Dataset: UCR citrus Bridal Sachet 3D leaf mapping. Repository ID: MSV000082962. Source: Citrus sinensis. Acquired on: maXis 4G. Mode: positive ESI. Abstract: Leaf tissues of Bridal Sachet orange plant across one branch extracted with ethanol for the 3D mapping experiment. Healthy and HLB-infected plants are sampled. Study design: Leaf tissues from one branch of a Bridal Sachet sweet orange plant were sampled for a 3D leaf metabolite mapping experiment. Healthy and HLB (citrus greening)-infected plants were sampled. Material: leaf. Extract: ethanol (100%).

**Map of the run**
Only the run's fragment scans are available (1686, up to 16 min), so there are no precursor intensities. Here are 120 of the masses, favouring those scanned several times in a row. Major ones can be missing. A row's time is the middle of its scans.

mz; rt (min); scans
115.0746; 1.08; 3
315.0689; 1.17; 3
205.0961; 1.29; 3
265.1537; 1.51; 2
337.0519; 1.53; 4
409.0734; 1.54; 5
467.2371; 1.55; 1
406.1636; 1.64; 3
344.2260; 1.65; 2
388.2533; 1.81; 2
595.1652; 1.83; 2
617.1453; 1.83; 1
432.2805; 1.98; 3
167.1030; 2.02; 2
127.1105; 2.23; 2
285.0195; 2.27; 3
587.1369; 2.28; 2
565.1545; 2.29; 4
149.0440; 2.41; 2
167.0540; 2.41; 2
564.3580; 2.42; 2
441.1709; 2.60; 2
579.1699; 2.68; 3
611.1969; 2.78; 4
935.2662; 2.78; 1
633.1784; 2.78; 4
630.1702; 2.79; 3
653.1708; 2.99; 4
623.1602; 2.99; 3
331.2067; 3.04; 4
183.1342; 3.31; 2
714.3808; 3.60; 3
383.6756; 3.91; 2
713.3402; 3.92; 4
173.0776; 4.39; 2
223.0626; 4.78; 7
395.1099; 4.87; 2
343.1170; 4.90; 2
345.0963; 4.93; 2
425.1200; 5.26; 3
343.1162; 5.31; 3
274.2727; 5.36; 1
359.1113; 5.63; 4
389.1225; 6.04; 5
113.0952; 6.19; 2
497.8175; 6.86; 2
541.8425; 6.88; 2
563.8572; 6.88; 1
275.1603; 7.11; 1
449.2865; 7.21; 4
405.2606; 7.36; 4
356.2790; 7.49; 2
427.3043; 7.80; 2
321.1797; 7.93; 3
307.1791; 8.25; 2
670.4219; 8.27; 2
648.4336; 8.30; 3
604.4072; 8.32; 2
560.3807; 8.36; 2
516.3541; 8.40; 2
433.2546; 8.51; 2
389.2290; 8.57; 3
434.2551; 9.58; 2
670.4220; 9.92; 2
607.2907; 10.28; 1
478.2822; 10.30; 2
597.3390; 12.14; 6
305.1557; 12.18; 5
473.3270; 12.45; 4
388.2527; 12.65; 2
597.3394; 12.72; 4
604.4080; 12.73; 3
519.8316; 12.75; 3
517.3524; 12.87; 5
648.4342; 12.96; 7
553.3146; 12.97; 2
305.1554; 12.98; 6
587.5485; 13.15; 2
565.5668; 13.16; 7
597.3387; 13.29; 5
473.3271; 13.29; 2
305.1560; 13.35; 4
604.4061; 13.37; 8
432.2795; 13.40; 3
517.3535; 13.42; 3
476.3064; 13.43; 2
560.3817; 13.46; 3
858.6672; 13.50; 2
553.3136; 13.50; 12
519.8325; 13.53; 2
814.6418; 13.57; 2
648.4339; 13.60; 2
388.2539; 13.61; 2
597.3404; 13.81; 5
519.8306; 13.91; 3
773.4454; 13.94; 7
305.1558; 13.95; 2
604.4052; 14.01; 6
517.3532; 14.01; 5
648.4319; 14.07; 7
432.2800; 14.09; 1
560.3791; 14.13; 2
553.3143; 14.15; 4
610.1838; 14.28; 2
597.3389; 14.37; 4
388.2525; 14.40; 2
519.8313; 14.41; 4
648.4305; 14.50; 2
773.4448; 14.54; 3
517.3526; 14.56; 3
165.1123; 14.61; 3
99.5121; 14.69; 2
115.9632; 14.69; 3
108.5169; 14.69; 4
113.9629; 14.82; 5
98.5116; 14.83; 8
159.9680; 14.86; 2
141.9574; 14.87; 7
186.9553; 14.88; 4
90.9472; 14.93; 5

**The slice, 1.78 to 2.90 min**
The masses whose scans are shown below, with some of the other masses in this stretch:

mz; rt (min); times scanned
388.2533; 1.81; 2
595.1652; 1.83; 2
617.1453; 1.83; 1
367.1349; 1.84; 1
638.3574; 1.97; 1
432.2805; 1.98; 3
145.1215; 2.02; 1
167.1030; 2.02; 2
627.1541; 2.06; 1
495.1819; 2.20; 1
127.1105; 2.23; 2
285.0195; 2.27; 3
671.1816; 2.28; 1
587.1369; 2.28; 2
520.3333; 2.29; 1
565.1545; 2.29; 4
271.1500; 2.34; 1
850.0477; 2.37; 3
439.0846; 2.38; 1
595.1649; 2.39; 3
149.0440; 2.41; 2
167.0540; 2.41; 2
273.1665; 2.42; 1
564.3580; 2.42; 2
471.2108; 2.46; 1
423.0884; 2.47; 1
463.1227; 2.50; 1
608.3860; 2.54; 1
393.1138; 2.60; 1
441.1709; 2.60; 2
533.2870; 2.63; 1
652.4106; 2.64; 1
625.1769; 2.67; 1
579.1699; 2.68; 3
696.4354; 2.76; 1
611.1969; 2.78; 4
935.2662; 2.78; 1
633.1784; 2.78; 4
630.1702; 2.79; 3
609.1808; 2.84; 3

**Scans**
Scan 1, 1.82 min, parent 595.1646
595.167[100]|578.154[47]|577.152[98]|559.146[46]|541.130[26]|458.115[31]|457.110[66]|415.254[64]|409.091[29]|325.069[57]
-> The ion is C27H31O15+. Confidence 1.00.
Assigned peaks: m/z 325.069 C18H13O6+; m/z 457.110 C23H21O10+; m/z 541.130 C27H25O12+ (loss of 3 H2O); m/z 559.146 C27H27O13+ (loss of 2 H2O); m/z 577.152 C27H29O14+ (loss of H2O); m/z 595.167 precursor

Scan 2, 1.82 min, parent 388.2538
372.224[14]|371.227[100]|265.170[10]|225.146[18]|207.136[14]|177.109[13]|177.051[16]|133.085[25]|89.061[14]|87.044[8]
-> [M+NH4]+ of C16H34O9; probably Octaethylene glycol, OCCOCCOCCOCCOCCOCCOCCOCCO or a near isomer. Confidence 0.74. Class: Organooxygen compounds.
Assigned peaks: m/z 87.044 C4H7O2+; m/z 89.061 C4H9O2+; m/z 133.085 C6H13O3+; m/z 207.136 C13H19O2+; m/z 225.146 C13H21O3+; m/z 371.227 C16H35O9+ (loss of NH3); m/z 372.224 C15H34NO9+ (loss of CH4)
Candidates for C16H34O9 [M+NH4]+, with the chance of each: 42% Octaethylene glycol, OCCOCCOCCOCCOCCOCCOCCOCCO; 58% none of these

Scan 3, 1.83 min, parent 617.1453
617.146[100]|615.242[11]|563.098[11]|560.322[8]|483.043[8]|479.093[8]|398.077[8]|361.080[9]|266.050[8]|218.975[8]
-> Tentative composition C27H30NaO15+. This scan alone may not settle the call.

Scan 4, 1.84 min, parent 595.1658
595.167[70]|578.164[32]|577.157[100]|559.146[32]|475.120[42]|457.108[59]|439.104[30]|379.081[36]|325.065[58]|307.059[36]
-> [M+H]+ of C27H30O15. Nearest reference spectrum Vicenin 2, O=c1cc(-c2ccc(O)cc2)oc2c(C3OC(CO)C(O)C(O)C3O)c(O)c(C3OC(CO)C(O)C(O)C3O)c(O)c12; the fit is partial, so an isomer is as likely.
Assigned peaks: m/z 307.059 C18H11O5+; m/z 439.104 C16H23O14+; m/z 457.108 C23H21O10+; m/z 475.120 C23H23O11+; m/z 559.146 C27H27O13+ (loss of 2 H2O); m/z 577.157 C27H29O14+ (loss of H2O); m/z 595.167 precursor

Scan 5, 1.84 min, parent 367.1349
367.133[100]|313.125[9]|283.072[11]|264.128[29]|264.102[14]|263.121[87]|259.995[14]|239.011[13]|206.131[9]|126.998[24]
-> Tentative composition C16H24NaO8+. This scan alone may not settle the call. Some main peaks are unassigned, so the spectrum may be mixed.

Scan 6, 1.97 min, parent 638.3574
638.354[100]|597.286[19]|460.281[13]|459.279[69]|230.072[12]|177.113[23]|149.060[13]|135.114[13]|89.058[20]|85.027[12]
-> The ion is C26H56NO16+. This scan alone may not settle the call.

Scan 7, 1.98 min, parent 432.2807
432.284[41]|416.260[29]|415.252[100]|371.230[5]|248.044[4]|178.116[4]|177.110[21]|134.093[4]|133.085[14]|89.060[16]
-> [M+NH4]+ of C18H38O10, probably Nonaethylene glycol, OCCOCCOCCOCCOCCOCCOCCOCCOCCO. Confidence 0.84. Class: Organooxygen compounds.
Assigned peaks: m/z 89.060 C4H9O2+ (piece *CCOCCO); m/z 133.085 C6H13O3+ (piece *CCOCCOCCO); m/z 371.230 C16H35O9+ (piece *OCCOCCOCCOCCOCCOCCOCCOCCO); m/z 415.252 C18H39O10+ (loss of NH3); m/z 432.284 precursor
Candidates for C18H38O10 [M+NH4]+, with the chance of each: 84% Nonaethylene glycol, OCCOCCOCCOCCOCCOCCOCCOCCOCCO; 16% none of these

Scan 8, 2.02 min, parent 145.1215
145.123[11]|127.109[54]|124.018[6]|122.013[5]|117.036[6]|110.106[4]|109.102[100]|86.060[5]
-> C8H17O2+; most likely C8H16O2 as [M+H]+. No structure assigned. This scan alone may not settle the call. Confidence 0.91.
Assigned peaks: m/z 109.102 C8H13+ (loss of 2 H2O); m/z 145.123 precursor

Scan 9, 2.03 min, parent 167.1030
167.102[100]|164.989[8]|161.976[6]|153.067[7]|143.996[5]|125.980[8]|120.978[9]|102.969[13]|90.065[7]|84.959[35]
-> Appears at about the same time as scan 8, and together they fit one molecule, C8H16O2, as [M+H]+ there and [M+Na]+ here. From this scan alone: Tentative composition C6H11N6+. This scan alone may not settle the call.

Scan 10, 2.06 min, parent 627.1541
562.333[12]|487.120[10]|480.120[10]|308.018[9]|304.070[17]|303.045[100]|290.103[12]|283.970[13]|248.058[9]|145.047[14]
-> C27H31O17+; most likely C27H30O17 as [M+H]+. No structure assigned. Confidence 0.80.
Assigned peaks: m/z 487.120 C24H23O11+
Candidates for C27H30O17 [M+H]+, with the chance of each: 11% q-Gal-glu, O=c1c(OC2OC(CO)C(O)C(O)C2O)c(-c2ccc(O)c(O)c2)oc2cc(OC3OC(CO)C(O)C(O)C3O)cc(O)c12; 89% none of these

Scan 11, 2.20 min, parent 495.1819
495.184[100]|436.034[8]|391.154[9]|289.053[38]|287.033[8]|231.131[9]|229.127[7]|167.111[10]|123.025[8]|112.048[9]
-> Tentative composition C24H31O11+. This scan alone may not settle the call.

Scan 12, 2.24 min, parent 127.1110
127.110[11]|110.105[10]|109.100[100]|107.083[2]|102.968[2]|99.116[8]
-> C8H15O+; most likely C8H14O as [M+H]+. No structure assigned. Confidence 0.73.
Assigned peaks: m/z 99.116 C7H15+ (loss of CO); m/z 109.100 C8H13+ (loss of H2O); m/z 127.110 precursor

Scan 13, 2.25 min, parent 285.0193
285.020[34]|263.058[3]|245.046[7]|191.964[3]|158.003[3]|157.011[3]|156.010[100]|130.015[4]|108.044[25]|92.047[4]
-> [M+H]+ of C10H9ClN4O2S, probably Sulfachloropyridazine, Nc1ccc(S(=O)(=O)Nc2ccc(Cl)nn2)cc1. Confidence 0.88.
Assigned peaks: m/z 108.044 C6H6NO+; m/z 156.010 C6H6NO2S+ (piece *S(=O)(=O)c1ccc(N)cc1); m/z 285.020 precursor
Candidates for C10H9ClN4O2S [M+H]+, with the chance of each: 88% Sulfachloropyridazine, Nc1ccc(S(=O)(=O)Nc2ccc(Cl)nn2)cc1; 4% Sulfaclozine, Nc1ccc(S(=O)(=O)Nc2cncc(Cl)n2)cc1; 8% none of these

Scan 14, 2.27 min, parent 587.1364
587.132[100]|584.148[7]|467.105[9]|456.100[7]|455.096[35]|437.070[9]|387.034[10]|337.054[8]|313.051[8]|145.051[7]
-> Tentative composition C26H28NaO14+. Confidence 0.78.

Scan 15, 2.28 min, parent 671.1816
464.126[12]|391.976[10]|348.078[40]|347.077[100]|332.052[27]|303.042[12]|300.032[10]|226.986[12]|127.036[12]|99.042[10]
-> C29H35O18+; most likely C29H34O18 as [M+H]+. No structure assigned. Confidence 0.82.
Assigned peaks: m/z 99.042 C5H7O2+; m/z 347.077 C17H15O8+

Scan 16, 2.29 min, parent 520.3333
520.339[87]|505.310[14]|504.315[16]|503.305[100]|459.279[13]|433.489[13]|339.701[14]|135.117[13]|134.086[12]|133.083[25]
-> Mass differences fit NH3 to 503.305. Fragments with one fitting formula: 135.117 C10H15+.

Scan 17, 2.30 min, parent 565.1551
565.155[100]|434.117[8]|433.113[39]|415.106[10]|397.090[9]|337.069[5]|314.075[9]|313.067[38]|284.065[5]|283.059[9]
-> C26H29O14+; most likely C26H28O14 as [M+H]+. No structure assigned. Confidence 0.98. Class: Flavonoids.
Assigned peaks: m/z 283.059 C16H11O5+; m/z 313.067 C17H13O6+; m/z 337.069 C19H13O6+; m/z 397.090 C21H17O8+; m/z 415.106 C14H23O14+; m/z 433.113 C21H21O10+; m/z 565.155 precursor
Candidates for C26H28O14 [M+H]+, with the chance of each: 10% Isovitexin 2''-O-arabinoside, O=c1cc(-c2ccc(O)cc2)oc2cc(O)c(C3OC(CO)C(O)C(O)C3OC3OCC(O)C(O)C3O)c(O)c12; 6% O=c1cc(-c2ccc(O)cc2)oc2c(C3OC(CO)C(O)C(O)C3OC3OCC(O)C(O)C3O)c(O)cc(O)c12; 4% O=c1cc(-c2ccc(O)cc2)oc2c(C3OC(CO)C(O)C(O)C3OC3OC(CO)C(O)C3O)c(O)cc(O)c12; 80% none of these

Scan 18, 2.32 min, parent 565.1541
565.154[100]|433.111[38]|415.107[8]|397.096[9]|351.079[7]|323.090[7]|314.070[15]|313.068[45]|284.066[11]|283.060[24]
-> C26H29O14+; most likely C26H28O14 as [M+H]+. No structure assigned. Confidence 0.91.
Assigned peaks: m/z 283.060 C16H11O5+; m/z 313.068 C17H13O6+; m/z 323.090 C19H15O5+; m/z 351.079 C9H19O14+; m/z 397.096 C14H21O13+; m/z 415.107 C14H23O14+; m/z 433.111 C21H21O10+; m/z 565.154 precursor
Candidates for C26H28O14 [M+H]+, with the chance of each: 10% Isovitexin 2''-O-arabinoside, O=c1cc(-c2ccc(O)cc2)oc2cc(O)c(C3OC(CO)C(O)C(O)C3OC3OCC(O)C(O)C3O)c(O)c12; 6% O=c1cc(-c2ccc(O)cc2)oc2c(C3OC(CO)C(O)C(O)C3OC3OCC(O)C(O)C3O)c(O)cc(O)c12; 4% O=c1cc(-c2ccc(O)cc2)oc2c(C3OC(CO)C(O)C(O)C3OC3OC(CO)C(O)C3O)c(O)cc(O)c12; 80% none of these

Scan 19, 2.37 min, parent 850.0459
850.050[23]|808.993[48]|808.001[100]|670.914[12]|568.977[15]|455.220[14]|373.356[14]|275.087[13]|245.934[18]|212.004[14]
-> Mass differences fit C3H6 to 808.001.

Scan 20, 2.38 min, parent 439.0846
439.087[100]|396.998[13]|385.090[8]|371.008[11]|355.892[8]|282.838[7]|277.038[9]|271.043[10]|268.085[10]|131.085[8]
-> The ion is C17H20NaO12+. This ion alone may not settle the call.

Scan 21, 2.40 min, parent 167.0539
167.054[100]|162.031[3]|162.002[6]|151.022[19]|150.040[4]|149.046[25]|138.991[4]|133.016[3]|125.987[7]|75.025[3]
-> Tentative composition C5H11O6+. This scan alone may not settle the call.

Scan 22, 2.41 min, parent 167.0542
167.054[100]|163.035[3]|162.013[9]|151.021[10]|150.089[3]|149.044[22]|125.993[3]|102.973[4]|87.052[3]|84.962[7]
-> Tentative composition C5H11O6+. This scan alone may not settle the call.

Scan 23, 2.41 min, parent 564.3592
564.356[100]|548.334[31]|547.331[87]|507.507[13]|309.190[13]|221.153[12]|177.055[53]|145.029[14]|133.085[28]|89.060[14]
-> [M+NH4]+ of C24H50O13; a weak lead is dodecaethylene glycol, OCCOCCOCCOCCOCCOCCOCCOCCOCCOCCOCCOCCO or something close to it. Confidence 0.65.
Assigned peaks: m/z 89.060 C4H9O2+; m/z 133.085 C6H13O3+; m/z 145.029 C9H5O2+; m/z 177.055 C10H9O3+; m/z 221.153 C14H21O2+; m/z 309.190 C14H29O7+; m/z 547.331 C24H51O13+ (loss of NH3); m/z 564.356 precursor
Candidates for C24H50O13 [M+NH4]+, with the chance of each: 43% dodecaethylene glycol, OCCOCCOCCOCCOCCOCCOCCOCCOCCOCCOCCOCCO; 57% none of these

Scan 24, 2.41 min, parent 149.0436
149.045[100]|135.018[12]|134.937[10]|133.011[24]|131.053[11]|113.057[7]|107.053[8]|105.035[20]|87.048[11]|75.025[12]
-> The ion is C6H13S2+. This scan alone may not settle the call.

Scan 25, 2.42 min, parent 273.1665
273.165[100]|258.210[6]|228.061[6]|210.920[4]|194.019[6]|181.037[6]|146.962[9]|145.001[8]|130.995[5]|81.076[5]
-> The ion is C12H26NaO5+. This ion alone may not settle the call.

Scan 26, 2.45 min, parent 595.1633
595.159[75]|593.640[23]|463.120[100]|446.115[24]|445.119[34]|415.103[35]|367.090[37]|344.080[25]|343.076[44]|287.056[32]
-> Tentative composition C27H31O15+.

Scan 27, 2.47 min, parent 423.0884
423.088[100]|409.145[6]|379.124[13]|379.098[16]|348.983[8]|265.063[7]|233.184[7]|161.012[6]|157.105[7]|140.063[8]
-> Tentative composition C17H20NaO11+. This scan alone may not settle the call.

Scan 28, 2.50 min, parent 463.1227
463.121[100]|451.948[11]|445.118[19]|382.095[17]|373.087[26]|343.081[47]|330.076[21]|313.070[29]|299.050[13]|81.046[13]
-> The ion is C22H23O11+. This scan alone may not settle the call.

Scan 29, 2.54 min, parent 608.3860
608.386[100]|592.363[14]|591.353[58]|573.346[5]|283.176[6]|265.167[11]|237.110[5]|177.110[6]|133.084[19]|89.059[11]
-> [M+NH4]+ of C26H54O14, probably HO-PEG13-OH, OCCOCCOCCOCCOCCOCCOCCOCCOCCOCCOCCOCCOCCO. Confidence 0.80. Class: Organooxygen compounds. This scan alone may not settle the call.
Assigned peaks: m/z 89.059 C4H9O2+ (piece *CCOCCO); m/z 237.110 C13H17O4+; m/z 283.176 C12H27O7+ (piece *OCCOCCOCCOCCOCCOCCO); m/z 573.346 C26H53O13+ (loss of H2O + NH3); m/z 591.353 C26H55O14+ (loss of NH3); m/z 608.386 precursor
Candidates for C26H54O14 [M+NH4]+, with the chance of each: 80% HO-PEG13-OH, OCCOCCOCCOCCOCCOCCOCCOCCOCCOCCOCCOCCOCCO; 20% none of these

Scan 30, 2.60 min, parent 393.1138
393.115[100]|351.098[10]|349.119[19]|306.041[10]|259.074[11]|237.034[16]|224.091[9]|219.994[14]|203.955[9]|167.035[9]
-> Tentative composition C17H22NaO9+. This ion alone may not settle the call.

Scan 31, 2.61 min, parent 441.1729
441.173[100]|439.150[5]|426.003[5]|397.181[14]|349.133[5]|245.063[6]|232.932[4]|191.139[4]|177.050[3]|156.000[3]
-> Tentative composition C19H30NaO10+. This scan alone may not settle the call.

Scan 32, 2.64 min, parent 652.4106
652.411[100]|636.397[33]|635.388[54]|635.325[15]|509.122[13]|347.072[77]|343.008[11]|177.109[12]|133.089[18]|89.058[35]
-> Tentative composition C28H62NO15+. This scan alone may not settle the call.

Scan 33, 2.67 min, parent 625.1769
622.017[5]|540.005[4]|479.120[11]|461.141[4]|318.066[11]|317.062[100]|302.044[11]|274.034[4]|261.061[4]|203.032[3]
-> Level 3: C28H32O16 | [M+H]+ | isorhamnetin-3-O-rutinoside or isomer | COc1cc(-c2oc3cc(O)cc(O)c3c(=O)c2OC2OC(COC3OC(C)C(O)C(O)C3O)C(O)C(O)C2O)ccc1O Alternative with the same formula: Isorhamnetin 3-O-neohesperidoside (COc1cc(-c2oc3cc(O)cc(O)c3c(=O)c2OC2OC(CO)C(O)C(O)C2OC2OC(C)C(O)C(O)C2O)ccc1O).
Assigned peaks: m/z 317.062 C16H13O7+; m/z 479.120 C22H23O12+

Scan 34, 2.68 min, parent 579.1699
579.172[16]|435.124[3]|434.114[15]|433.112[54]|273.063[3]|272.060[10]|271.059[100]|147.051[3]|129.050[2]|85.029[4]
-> [M+H]+ of C27H30O14; a weak lead is Isorhoifolin, CC1OC(OCC2OC(Oc3cc(O)c4c(=O)cc(-c5ccc(O)cc5)oc4c3)C(O)C(O)C2O)C(O)C(O)C1O or something close to it. Confidence 0.67.
Assigned peaks: m/z 85.029 C4H5O2+; m/z 271.059 C15H11O5+; m/z 433.112 C21H21O10+; m/z 579.172 precursor

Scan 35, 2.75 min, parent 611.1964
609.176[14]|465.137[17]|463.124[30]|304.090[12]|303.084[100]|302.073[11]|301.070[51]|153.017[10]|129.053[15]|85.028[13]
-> C28H34O15, [M+H]+: Hesperidin or an isomer (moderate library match). COc1ccc(C2CC(=O)c3c(O)cc(OC4OC(COC5OC(C)C(O)C(O)C5O)C(O)C(O)C4O)cc3O2)cc1O Ambiguous: Neohesperidin (COc1ccc(C2CC(=O)c3c(O)cc(OC4OC(CO)C(O)C(O)C4OC4OC(C)C(O)C(O)C4O)cc3O2)cc1O) fits too.
Assigned peaks: m/z 85.028 C4H5O2+; m/z 129.053 C6H9O3+; m/z 153.017 C7H5O4+; m/z 301.070 C16H13O6+; m/z 303.084 C16H15O6+; m/z 465.137 C22H25O11+

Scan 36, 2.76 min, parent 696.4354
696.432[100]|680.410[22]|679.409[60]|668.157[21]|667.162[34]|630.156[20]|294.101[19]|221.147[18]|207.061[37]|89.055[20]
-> The ion is C30H66NO16+. This scan alone may not settle the call. Some main peaks are unassigned, so the spectrum may be mixed.

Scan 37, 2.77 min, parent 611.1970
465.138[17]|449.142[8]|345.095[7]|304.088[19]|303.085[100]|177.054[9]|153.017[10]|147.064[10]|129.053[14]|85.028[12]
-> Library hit: Hesperidin; C28H34O15; [M+H]+; COc1ccc(C2CC(=O)c3c(O)cc(OC4OC(COC5OC(C)C(O)C(O)C5O)C(O)C(O)C4O)cc3O2)cc1O. The spectrum does not separate it from 7-[(2-O-alpha-L-Rhamnopyranosyl-beta-D-glucopyranosyl)oxy]-4',5-dihydroxy-3'-methoxyflavanone (COc1cc(C2CC(=O)c3c(O)cc(OC4OC(CO)C(O)C(O)C4OC4OC(C)C(O)C(O)C4O)cc3O2)ccc1O).
Assigned peaks: m/z 85.028 C4H5O2+; m/z 129.053 C6H9O3+; m/z 147.064 C6H11O4+; m/z 153.017 C7H5O4+; m/z 177.054 C10H9O3+; m/z 303.085 C16H15O6+; m/z 345.095 C18H17O7+; m/z 449.142 C22H25O10+; m/z 465.138 C22H25O11+

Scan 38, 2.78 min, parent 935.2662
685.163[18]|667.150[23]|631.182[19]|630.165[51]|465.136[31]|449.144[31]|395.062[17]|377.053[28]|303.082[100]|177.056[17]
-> Tentative composition C39H51O26+. Confidence 0.83.
Assigned peaks: m/z 303.082 C16H15O6+; m/z 377.053 C10H17O15+; m/z 449.144 C22H25O10+; m/z 631.182 C27H35O17+

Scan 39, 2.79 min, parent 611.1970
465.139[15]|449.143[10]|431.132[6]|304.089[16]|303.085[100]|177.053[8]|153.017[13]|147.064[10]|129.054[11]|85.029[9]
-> Level 2: Hesperidin | C28H34O15 | [M+H]+ | COc1ccc(C2CC(=O)c3c(O)cc(OC4OC(COC5OC(C)C(O)C(O)C5O)C(O)C(O)C4O)cc3O2)cc1O Alternative with the same formula: 7-[(2-O-alpha-L-Rhamnopyranosyl-beta-D-glucopyranosyl)oxy]-4',5-dihydroxy-3'-methoxyflavanone (COc1cc(C2CC(=O)c3c(O)cc(OC4OC(CO)C(O)C(O)C4OC4OC(C)C(O)C(O)C4O)cc3O2)ccc1O).
Assigned peaks: m/z 85.029 C4H5O2+; m/z 129.054 C6H9O3+; m/z 147.064 C6H11O4+; m/z 153.017 C7H5O4+; m/z 177.053 C10H9O3+; m/z 303.085 C16H15O6+; m/z 431.132 C22H23O9+; m/z 449.143 C22H25O10+; m/z 465.139 C22H25O11+

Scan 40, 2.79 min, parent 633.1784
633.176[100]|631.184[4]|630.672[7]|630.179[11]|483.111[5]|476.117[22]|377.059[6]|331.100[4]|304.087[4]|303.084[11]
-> Appears at about the same time as scan 37, and the two masses fit one molecule, C28H34O15, as [M+H]+ there and [M+Na]+ here. So this ion is probably C28H34NaO15+.
Assigned peaks: m/z 377.059 C19H14NaO7+; m/z 633.176 precursor
Candidates for C28H34O15 [M+Na]+, with the chance of each: 22% Hesperidin, COc1ccc(C2CC(=O)c3c(O)cc(OC4OC(COC5OC(C)C(O)C(O)C5O)C(O)C(O)C4O)cc3O2)cc1O; 6% Clematin, COc1cc(C2CC(=O)c3c(O)cc(OC4OC(COC5OC(C)C(O)C(O)C5O)C(O)C(O)C4O)cc3O2)ccc1O; 3% Neohesperidin, COc1ccc(C2CC(=O)c3c(O)cc(OC4OC(CO)C(O)C(O)C4OC4OC(C)C(O)C(O)C4O)cc3O2)cc1O; 69% none of these

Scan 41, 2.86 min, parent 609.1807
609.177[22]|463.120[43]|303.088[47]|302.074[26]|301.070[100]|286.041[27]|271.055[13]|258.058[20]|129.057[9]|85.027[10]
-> The ion is C28H33O15+. Confidence 1.00.
Assigned peaks: m/z 85.027 C4H5O2+; m/z 301.070 C16H13O6+; m/z 303.088 C9H19O11+; m/z 463.120 C22H23O11+; m/z 609.177 precursor
Candidates for C28H32O15 [M+H]+, with the chance of each: 4% Diosmin, COc1ccc(-c2cc(=O)c3c(O)cc(OC4OC(COC5OC(C)C(O)C(O)C5O)C(O)C(O)C4O)cc3o2)cc1O; 4% Cc1cc(-c2oc3cc(O)cc(O)c3c(=O)c2OC2OC(CO)C(O)C(O)C2OC2OC(C)C(O)C(O)C2O)ccc1O; 3% Kaempferol 4'-methyl ether 3-neohesperidoside, COc1ccc(-c2oc3cc(O)cc(O)c3c(=O)c2OC2OC(CO)C(O)C(O)C2OC2OC(C)C(O)C(O)C2O)cc1; 3% Cc1cc(O)c2c(=O)c(OC3OC(COC4OC(C)C(O)C(O)C4O)C(O)C(O)C3O)c(-c3ccc(O)c(O)c3)oc2c1; 86% none of these

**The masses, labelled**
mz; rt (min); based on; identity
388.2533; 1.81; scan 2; likely Octaethylene glycol or an isomer, C16H34O9 [M+NH4]+, usually a lab contaminant
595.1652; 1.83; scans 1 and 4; tentatively Vicenin 2 or an isomer, C27H30O15 [M+H]+
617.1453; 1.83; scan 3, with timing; probably [M+Na]+ of the molecule that gives 595.1652 (tentatively Vicenin 2 or an isomer)
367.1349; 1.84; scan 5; tentatively C16H24NaO8+ (the spectrum may be mixed)
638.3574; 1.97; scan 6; probably C26H56NO16+
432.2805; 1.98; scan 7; likely Nonaethylene glycol, C18H38O10 [M+NH4]+, usually a lab contaminant
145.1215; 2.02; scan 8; probably C8H16O2 [M+H]+
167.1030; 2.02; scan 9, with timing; tentatively C6H11N6+, though it may just be [M+Na]+ of the molecule that gives 145.1215 (C8H16O2)
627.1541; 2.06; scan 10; probably C27H30O17 [M+H]+
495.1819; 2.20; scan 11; tentatively C24H31O11+
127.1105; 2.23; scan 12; probably C8H14O [M+H]+
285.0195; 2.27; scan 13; likely Sulfachloropyridazine, C10H9ClN4O2S [M+H]+, often an added standard
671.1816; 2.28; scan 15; probably C29H34O18 [M+H]+
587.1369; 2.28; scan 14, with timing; probably [M+Na]+ of the molecule that gives 565.1545 (C26H28O14)
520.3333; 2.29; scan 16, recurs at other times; no label (perhaps background, or a peak's tail)
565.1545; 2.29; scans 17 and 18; probably C26H28O14 [M+H]+
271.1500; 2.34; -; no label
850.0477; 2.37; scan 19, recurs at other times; no label (perhaps background, or a peak's tail)
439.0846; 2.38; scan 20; probably C17H20NaO12+
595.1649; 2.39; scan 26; tentatively C27H31O15+
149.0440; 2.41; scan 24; probably C6H13S2+
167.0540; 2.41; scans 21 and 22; tentatively C5H11O6+
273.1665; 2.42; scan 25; probably C12H26NaO5+
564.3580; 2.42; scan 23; tentatively dodecaethylene glycol or an isomer, C24H50O13 [M+NH4]+, usually a lab contaminant
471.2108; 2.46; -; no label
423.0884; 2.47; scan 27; tentatively C17H20NaO11+
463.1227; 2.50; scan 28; probably C22H23O11+
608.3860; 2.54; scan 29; likely HO-PEG13-OH, C26H54O14 [M+NH4]+, usually a lab contaminant
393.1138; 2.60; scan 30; tentatively C17H22NaO9+
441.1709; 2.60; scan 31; tentatively C19H30NaO10+
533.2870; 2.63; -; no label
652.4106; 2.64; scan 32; tentatively C28H62NO15+
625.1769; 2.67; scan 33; tentatively isorhamnetin-3-O-rutinoside or an isomer, C28H32O16 [M+H]+
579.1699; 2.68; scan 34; tentatively Isorhoifolin or an isomer, C27H30O14 [M+H]+
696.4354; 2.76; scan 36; probably C30H66NO16+ (the spectrum may be mixed)
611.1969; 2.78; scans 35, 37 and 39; putatively Hesperidin or an isomer, C28H34O15 [M+H]+
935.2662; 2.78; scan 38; tentatively C39H51O26+
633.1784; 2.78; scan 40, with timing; probably [M+Na]+ of the molecule that gives 611.1969 (putatively Hesperidin or an isomer)
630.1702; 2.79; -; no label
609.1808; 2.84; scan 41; C28H33O15+

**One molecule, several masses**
- At 1.83 min, 2 masses probably come from one molecule, tentatively Vicenin 2 or an isomer (C27H30O15): 595.1652 [M+H]+ and 617.1453 [M+Na]+.
- At 2.29 min, 2 masses probably come from one molecule, C26H28O14: 565.1545 [M+H]+ and 587.1369 [M+Na]+.
- At 2.78 min, 2 masses probably come from one molecule, putatively Hesperidin or an isomer (C28H34O15): 611.1969 [M+H]+ and 633.1784 [M+Na]+.